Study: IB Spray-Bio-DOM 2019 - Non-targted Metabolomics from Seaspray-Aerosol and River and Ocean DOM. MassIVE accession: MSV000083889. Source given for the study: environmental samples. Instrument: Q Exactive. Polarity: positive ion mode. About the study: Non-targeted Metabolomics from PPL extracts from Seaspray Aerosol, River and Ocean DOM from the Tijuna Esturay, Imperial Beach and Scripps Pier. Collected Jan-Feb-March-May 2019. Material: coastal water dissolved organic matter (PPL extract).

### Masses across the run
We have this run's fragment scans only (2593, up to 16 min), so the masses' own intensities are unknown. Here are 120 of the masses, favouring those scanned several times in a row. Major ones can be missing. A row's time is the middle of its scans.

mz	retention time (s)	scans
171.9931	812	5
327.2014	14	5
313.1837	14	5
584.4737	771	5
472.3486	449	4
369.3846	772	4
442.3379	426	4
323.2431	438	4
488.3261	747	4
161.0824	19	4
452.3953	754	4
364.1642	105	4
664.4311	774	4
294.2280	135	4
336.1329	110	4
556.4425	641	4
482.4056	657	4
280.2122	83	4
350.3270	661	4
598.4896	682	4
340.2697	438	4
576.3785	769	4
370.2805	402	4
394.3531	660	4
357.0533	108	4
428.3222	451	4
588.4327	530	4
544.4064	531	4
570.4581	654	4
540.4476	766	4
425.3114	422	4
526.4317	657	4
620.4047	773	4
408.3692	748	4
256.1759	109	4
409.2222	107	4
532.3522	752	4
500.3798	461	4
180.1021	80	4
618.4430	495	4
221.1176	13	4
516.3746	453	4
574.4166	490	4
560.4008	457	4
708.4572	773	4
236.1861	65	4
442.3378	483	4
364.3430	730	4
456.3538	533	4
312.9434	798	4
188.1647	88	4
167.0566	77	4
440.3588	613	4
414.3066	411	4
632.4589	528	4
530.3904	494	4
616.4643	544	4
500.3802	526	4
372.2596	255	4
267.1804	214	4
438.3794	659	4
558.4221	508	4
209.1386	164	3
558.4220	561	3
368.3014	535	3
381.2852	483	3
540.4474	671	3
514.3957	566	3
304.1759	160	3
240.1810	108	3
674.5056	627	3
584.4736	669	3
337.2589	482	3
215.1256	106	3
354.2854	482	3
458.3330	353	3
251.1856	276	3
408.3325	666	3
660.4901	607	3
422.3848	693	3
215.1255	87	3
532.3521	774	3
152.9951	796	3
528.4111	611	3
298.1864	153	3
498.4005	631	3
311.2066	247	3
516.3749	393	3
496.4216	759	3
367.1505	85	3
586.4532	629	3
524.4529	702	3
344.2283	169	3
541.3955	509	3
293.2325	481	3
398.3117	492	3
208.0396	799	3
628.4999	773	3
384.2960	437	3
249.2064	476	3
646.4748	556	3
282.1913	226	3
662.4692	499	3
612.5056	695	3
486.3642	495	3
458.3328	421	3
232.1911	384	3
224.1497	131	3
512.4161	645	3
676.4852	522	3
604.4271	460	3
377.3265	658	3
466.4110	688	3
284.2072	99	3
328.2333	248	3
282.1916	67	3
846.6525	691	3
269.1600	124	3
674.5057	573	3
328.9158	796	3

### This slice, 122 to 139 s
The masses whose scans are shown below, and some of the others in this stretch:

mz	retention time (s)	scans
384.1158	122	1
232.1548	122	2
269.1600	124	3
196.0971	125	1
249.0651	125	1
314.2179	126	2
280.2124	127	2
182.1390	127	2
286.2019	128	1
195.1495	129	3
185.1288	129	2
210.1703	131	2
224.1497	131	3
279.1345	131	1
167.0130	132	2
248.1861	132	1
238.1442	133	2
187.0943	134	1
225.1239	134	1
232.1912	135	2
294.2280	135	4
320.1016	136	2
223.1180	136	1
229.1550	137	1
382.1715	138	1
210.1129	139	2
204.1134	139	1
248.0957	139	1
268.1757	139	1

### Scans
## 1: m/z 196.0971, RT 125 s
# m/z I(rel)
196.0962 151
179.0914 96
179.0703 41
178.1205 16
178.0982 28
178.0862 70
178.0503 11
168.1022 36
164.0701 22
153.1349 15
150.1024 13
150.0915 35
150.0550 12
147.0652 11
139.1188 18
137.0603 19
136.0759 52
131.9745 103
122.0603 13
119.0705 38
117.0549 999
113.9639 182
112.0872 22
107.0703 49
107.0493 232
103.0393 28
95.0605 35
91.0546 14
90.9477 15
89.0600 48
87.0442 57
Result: The ion is C10H14NO3+.
Annotated peaks:
196.0962 precursor
179.0703 C10H11O3+
178.0862 C10H12NO2+
136.0759 C8H10NO+
117.0549 C5H9O3+
107.0703 C4H11O3+
107.0493 C7H7O+
89.0600 C4H9O2+
87.0442 C4H7O2+

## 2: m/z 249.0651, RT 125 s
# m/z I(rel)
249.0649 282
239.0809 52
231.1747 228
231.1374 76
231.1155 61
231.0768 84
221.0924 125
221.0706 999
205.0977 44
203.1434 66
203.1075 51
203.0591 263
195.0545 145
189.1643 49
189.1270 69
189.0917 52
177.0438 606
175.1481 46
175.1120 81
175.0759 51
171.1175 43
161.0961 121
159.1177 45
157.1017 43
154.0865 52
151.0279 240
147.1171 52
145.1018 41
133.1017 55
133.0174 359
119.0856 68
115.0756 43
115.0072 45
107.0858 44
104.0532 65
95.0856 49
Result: Probably not a sample metabolite as such: calcium adduct ion, CaC8H17O6+.

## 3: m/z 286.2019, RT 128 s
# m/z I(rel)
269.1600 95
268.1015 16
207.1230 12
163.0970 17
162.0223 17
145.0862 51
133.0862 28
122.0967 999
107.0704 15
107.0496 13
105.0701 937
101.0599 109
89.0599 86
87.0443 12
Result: Ion formula probably C15H28NO4+.
Annotated peaks:
145.0862 C7H13O3+
122.0967 C8H12N+
105.0701 C8H9+
101.0599 C5H9O2+

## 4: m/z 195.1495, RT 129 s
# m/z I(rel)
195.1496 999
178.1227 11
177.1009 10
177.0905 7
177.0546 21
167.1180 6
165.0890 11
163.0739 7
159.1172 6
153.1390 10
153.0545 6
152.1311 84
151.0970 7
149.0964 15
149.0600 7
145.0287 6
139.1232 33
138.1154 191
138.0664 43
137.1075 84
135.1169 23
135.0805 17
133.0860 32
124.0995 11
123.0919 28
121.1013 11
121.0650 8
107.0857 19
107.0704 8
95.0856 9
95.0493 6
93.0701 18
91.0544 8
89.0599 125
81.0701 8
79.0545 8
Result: The ion is C11H19N2O+.
Annotated peaks:
195.1496 precursor
178.1227 C11H16NO+
153.1390 C9H17N2+
149.0964 C10H13O+
139.1232 C8H15N2+
137.1075 C8H13N2+
135.1169 C10H15+
135.0805 C9H11O+
123.0919 C7H11N2+
121.1013 C9H13+
107.0857 C8H11+
95.0856 C7H11+
93.0701 C7H9+
79.0545 C6H7+

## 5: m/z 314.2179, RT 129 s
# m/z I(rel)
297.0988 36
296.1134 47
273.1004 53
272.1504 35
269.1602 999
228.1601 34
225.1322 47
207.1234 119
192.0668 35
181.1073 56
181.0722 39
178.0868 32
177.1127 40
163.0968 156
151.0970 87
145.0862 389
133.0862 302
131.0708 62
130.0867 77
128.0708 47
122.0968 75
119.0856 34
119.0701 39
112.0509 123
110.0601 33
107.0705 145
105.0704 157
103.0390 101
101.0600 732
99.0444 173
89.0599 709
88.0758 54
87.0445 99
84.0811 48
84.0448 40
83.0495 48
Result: C13H32NO7+; most likely C13H28O7 as [M+NH4]+. No structure assigned.
Annotated peaks:
269.1602 C11H25O7+
181.1073 C7H17O5+
163.0968 C7H15O4+
151.0970 C6H15O4+
145.0862 C7H13O3+
131.0708 C6H11O3+
107.0705 C4H11O3+
105.0704 C8H9+
103.0390 C4H7O3+
101.0600 C5H9O2+
99.0444 C5H7O2+
89.0599 C4H9O2+
87.0445 C4H7O2+
83.0495 C5H7O+

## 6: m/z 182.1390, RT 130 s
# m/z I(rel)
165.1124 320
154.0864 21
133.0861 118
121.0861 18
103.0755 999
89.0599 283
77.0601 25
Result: Likely Triethylene glycol monomethyl ether, COCCOCCOCCO (C7H16O4, [M+NH4]+). Class: Organooxygen compounds.
Candidates for C7H16O4 [M+NH4]+, with the chance of each:
Triethylene glycol monomethyl ether, COCCOCCOCCO, p=0.80
not listed, p=0.20
Annotated peaks:
165.1124 C7H17O4+
103.0755 C5H11O2+ from *CCOCCOC
89.0599 C4H9O2+

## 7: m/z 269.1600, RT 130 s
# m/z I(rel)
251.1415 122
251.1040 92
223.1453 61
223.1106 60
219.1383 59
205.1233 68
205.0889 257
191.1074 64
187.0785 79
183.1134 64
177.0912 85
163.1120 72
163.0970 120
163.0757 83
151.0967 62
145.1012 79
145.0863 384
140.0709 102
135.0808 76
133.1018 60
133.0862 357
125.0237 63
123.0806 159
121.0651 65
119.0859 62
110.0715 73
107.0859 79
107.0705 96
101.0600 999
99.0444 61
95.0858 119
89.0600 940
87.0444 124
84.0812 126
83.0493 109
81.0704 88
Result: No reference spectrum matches. No formula scored well. Fragments with one fitting formula: 163.0970 C7H15O4+, 151.0967 C6H15O4+, 140.0709 C7H10NO2+, 110.0715 C5H8N3+, 107.0705 C4H11O3+, 89.0600 C4H9O2+, 84.0812 C5H10N+. Commonly read as 89.0600 (polyethylene glycol unit), though other structures fit.

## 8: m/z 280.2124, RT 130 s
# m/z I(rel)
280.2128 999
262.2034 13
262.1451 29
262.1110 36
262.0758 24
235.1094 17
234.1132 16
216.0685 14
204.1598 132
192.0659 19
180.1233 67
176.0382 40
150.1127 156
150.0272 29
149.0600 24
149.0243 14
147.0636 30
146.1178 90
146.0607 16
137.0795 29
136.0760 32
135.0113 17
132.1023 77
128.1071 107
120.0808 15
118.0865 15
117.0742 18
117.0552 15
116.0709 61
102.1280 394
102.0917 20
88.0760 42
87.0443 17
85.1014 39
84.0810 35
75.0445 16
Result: Ion formula probably C13H30NO5+.
Annotated peaks:
280.2128 precursor
204.1598 C10H22NO3+
180.1233 C7H18NO4+
150.1127 C6H16NO3+
146.1178 C7H16NO2+
136.0760 C8H10NO+
132.1023 C6H14NO2+
128.1071 C7H14NO+
116.0709 C5H10NO2+
102.1280 C6H16N+
102.0917 C5H12NO+
88.0760 C4H10NO+
87.0443 C4H7O2+
85.1014 C6H13+
84.0810 C5H10N+
75.0445 C3H7O2+

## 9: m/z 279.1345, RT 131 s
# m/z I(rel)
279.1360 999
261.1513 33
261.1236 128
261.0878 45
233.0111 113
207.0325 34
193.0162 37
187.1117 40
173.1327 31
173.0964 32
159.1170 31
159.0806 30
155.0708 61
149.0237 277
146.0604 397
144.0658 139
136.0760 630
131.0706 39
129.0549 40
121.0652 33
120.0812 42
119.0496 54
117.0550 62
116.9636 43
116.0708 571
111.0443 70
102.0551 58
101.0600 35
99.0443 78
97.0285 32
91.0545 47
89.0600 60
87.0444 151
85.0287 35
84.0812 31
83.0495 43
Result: [M+H]+ of C14H18N2O4; probably tyrosyl-proline, NC(Cc1ccc(O)cc1)C(=O)N1CCCC1C(=O)O or a near isomer. Class: Carboxylic acids and derivatives.
Candidates for C14H18N2O4 [M+H]+, with the chance of each:
tyrosyl-proline, NC(Cc1ccc(O)cc1)C(=O)N1CCCC1C(=O)O, p=0.21
not listed, p=0.79
Annotated peaks:
279.1360 precursor
261.1236 C14H17N2O3+
187.1117 C13H15O+
173.1327 C13H17+
173.0964 C12H13O+
159.1170 C12H15+
159.0806 C11H11O+
155.0708 C8H11O3+
149.0237 C8H5O3+
146.0604 C9H8NO+
144.0658 C6H10NO3+
136.0760 C8H10NO+
131.0706 C6H11O3+
129.0549 C6H9O3+
121.0652 C8H9O+
120.0812 C8H10N+
119.0496 C8H7O+
117.0550 C5H9O3+
116.0708 C5H10NO2+
111.0443 C6H7O2+
102.0551 C4H8NO2+
101.0600 C5H9O2+
99.0443 C5H7O2+
97.0285 C5H5O2+
91.0545 C7H7+
87.0444 C4H7O2+
85.0287 C4H5O2+
84.0812 C5H10N+
83.0495 C5H7O+

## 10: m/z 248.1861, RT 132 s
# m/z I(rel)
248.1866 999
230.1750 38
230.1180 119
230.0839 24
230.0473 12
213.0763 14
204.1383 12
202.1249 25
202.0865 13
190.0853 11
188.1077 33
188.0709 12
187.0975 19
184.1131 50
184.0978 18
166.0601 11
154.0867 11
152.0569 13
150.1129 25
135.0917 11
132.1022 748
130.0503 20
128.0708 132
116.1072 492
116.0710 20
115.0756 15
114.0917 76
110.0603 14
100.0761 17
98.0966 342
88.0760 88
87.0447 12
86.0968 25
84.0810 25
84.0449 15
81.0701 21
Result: The ion is C12H26NO4+.
Annotated peaks:
248.1866 precursor
230.1750 C12H24NO3+
132.1022 C6H14NO2+
128.0708 C6H10NO2+
116.1072 C6H14NO+
114.0917 C6H12NO+
98.0966 C6H12N+
88.0760 C4H10NO+

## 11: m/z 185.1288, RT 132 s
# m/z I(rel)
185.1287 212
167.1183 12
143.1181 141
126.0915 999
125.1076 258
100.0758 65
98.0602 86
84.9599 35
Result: The ion is C9H17N2O2+. Class: Pyrrolidines.
Annotated peaks:
185.1287 precursor
143.1181 C7H15N2O+
126.0915 C7H12NO+
125.1076 C7H13N2+
100.0758 C5H10NO+
98.0602 C5H8NO+

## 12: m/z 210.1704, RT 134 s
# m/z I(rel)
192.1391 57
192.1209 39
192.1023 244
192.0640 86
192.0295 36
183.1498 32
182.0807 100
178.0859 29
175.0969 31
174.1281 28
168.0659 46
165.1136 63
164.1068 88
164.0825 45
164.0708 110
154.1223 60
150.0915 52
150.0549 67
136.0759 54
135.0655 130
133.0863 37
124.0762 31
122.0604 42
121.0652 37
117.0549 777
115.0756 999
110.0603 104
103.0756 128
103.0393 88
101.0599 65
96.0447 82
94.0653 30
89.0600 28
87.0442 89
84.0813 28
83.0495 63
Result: The ion is C9H24NO4+. This scan alone may not settle the call.

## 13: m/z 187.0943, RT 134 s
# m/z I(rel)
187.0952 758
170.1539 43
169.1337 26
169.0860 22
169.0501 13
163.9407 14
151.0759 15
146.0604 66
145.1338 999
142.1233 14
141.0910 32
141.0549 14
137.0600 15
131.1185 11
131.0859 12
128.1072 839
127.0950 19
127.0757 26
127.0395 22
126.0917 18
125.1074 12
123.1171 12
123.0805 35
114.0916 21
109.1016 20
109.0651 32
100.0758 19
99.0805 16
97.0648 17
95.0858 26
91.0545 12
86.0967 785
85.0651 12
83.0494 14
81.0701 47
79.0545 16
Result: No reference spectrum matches. No formula scored well.

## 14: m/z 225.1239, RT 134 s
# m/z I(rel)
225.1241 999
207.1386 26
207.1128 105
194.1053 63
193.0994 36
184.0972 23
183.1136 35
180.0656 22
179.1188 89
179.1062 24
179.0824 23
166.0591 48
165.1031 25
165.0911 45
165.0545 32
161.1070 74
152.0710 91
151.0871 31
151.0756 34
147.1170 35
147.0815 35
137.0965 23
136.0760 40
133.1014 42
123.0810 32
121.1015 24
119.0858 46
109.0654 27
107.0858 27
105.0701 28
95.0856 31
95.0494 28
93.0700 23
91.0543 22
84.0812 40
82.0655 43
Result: C11H17N2O3+; most likely C11H16N2O3 as [M+H]+. No structure assigned.
Annotated peaks:
225.1241 precursor
207.1128 C11H15N2O2+
194.1053 C10H14N2O2+•
184.0972 C9H14NO3+
183.1136 C9H15N2O2+
180.0656 C9H10NO3+
179.1188 C10H15N2O+
179.0824 C9H11N2O2+
165.1031 C9H13N2O+
165.0911 C10H13O2+
165.0545 C9H9O3+
161.1070 C10H13N2+
152.0710 C8H10NO2+
151.0871 C8H11N2O+
151.0756 C9H11O2+
147.0815 C10H11O+
137.0965 C9H13O+
136.0760 C8H10NO+
123.0810 C8H11O+
121.1015 C9H13+
119.0858 C9H11+
109.0654 C7H9O+
107.0858 C8H11+
105.0701 C8H9+
95.0856 C7H11+
95.0494 C6H7O+
93.0700 C7H9+
91.0543 C7H7+
84.0812 C5H10N+
82.0655 C5H8N+

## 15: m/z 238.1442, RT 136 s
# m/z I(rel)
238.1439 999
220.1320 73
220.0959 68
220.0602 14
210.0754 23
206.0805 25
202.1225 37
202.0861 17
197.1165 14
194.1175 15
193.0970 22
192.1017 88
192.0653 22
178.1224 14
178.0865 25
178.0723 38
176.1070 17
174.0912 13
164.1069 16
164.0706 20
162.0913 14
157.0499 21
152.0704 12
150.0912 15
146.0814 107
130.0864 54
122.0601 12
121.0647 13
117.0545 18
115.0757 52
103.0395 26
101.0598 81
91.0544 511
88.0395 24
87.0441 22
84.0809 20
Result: C13H20NO3+; most likely C13H19NO3 as [M+H]+. No structure assigned.
Annotated peaks:
238.1439 precursor
202.1225 C13H16NO+
192.1017 C11H14NO2+
178.0865 C10H12NO2+
146.0814 C6H12NO3+
130.0864 C6H12NO2+
115.0757 C6H11O2+
103.0395 C4H7O3+
101.0598 C5H9O2+
91.0544 C7H7+
88.0395 C3H6NO2+
87.0441 C4H7O2+

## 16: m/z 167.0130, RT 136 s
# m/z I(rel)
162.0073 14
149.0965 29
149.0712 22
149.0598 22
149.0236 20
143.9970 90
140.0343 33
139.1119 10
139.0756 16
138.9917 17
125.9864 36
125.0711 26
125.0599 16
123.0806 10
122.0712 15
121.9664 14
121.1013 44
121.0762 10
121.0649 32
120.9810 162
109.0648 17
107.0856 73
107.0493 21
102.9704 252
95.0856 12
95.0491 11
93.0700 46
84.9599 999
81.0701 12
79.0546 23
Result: Likely inorganic or metal-containing ion.

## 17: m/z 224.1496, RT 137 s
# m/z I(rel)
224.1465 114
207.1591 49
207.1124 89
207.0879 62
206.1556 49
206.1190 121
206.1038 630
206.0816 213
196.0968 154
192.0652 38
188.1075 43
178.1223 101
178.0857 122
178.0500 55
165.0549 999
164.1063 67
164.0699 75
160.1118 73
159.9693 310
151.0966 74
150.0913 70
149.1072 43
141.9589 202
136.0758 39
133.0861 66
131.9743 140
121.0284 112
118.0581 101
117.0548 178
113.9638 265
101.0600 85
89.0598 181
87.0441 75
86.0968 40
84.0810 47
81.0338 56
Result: Ion formula probably C9H22NO5+. Another ion of the same compound would help confirm this. Much of the strong signal is not assigned to this ion.

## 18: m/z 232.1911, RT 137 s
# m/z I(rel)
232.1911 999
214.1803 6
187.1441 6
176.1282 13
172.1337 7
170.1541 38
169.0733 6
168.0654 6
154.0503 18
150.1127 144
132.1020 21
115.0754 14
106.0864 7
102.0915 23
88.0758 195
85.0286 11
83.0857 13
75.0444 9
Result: The ion is C12H26NO3+.
Annotated peaks:
232.1911 precursor
176.1282 C8H18NO3+
170.1541 C10H20NO+
150.1127 C6H16NO3+
132.1020 C6H14NO2+
115.0754 C6H11O2+
102.0915 C5H12NO+
88.0758 C4H10NO+
85.0286 C4H5O2+
83.0857 C6H11+
75.0444 C3H7O2+

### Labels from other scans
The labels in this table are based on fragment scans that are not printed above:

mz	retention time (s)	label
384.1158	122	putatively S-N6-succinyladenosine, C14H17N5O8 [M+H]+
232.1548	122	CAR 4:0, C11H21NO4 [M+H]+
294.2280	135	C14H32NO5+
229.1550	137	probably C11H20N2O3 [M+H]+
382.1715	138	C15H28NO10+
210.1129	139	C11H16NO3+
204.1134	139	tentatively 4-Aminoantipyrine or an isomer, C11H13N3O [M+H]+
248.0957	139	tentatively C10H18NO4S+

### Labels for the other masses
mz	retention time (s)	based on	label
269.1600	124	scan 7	no label
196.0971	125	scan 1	C10H14NO3+
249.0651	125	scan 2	probably a calcium adduct ion
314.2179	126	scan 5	probably C13H28O7 [M+NH4]+
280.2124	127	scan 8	tentatively C13H30NO5+
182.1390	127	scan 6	likely Triethylene glycol monomethyl ether, C7H16O4 [M+NH4]+, usually a lab contaminant
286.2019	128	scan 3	tentatively C15H28NO4+
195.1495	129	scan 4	C11H19N2O+
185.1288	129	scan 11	C9H17N2O2+
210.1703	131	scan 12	probably C9H24NO4+
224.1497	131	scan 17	tentatively C9H22NO5+ (the spectrum may be mixed)
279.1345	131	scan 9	likely tyrosyl-proline or an isomer, C14H18N2O4 [M+H]+
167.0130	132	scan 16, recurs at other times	probably an inorganic or metal-containing ion (perhaps background, or a peak's tail)
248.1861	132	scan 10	C12H26NO4+
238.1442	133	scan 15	probably C13H19NO3 [M+H]+
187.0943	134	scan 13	no label
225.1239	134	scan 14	probably C11H16N2O3 [M+H]+
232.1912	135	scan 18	C12H26NO3+
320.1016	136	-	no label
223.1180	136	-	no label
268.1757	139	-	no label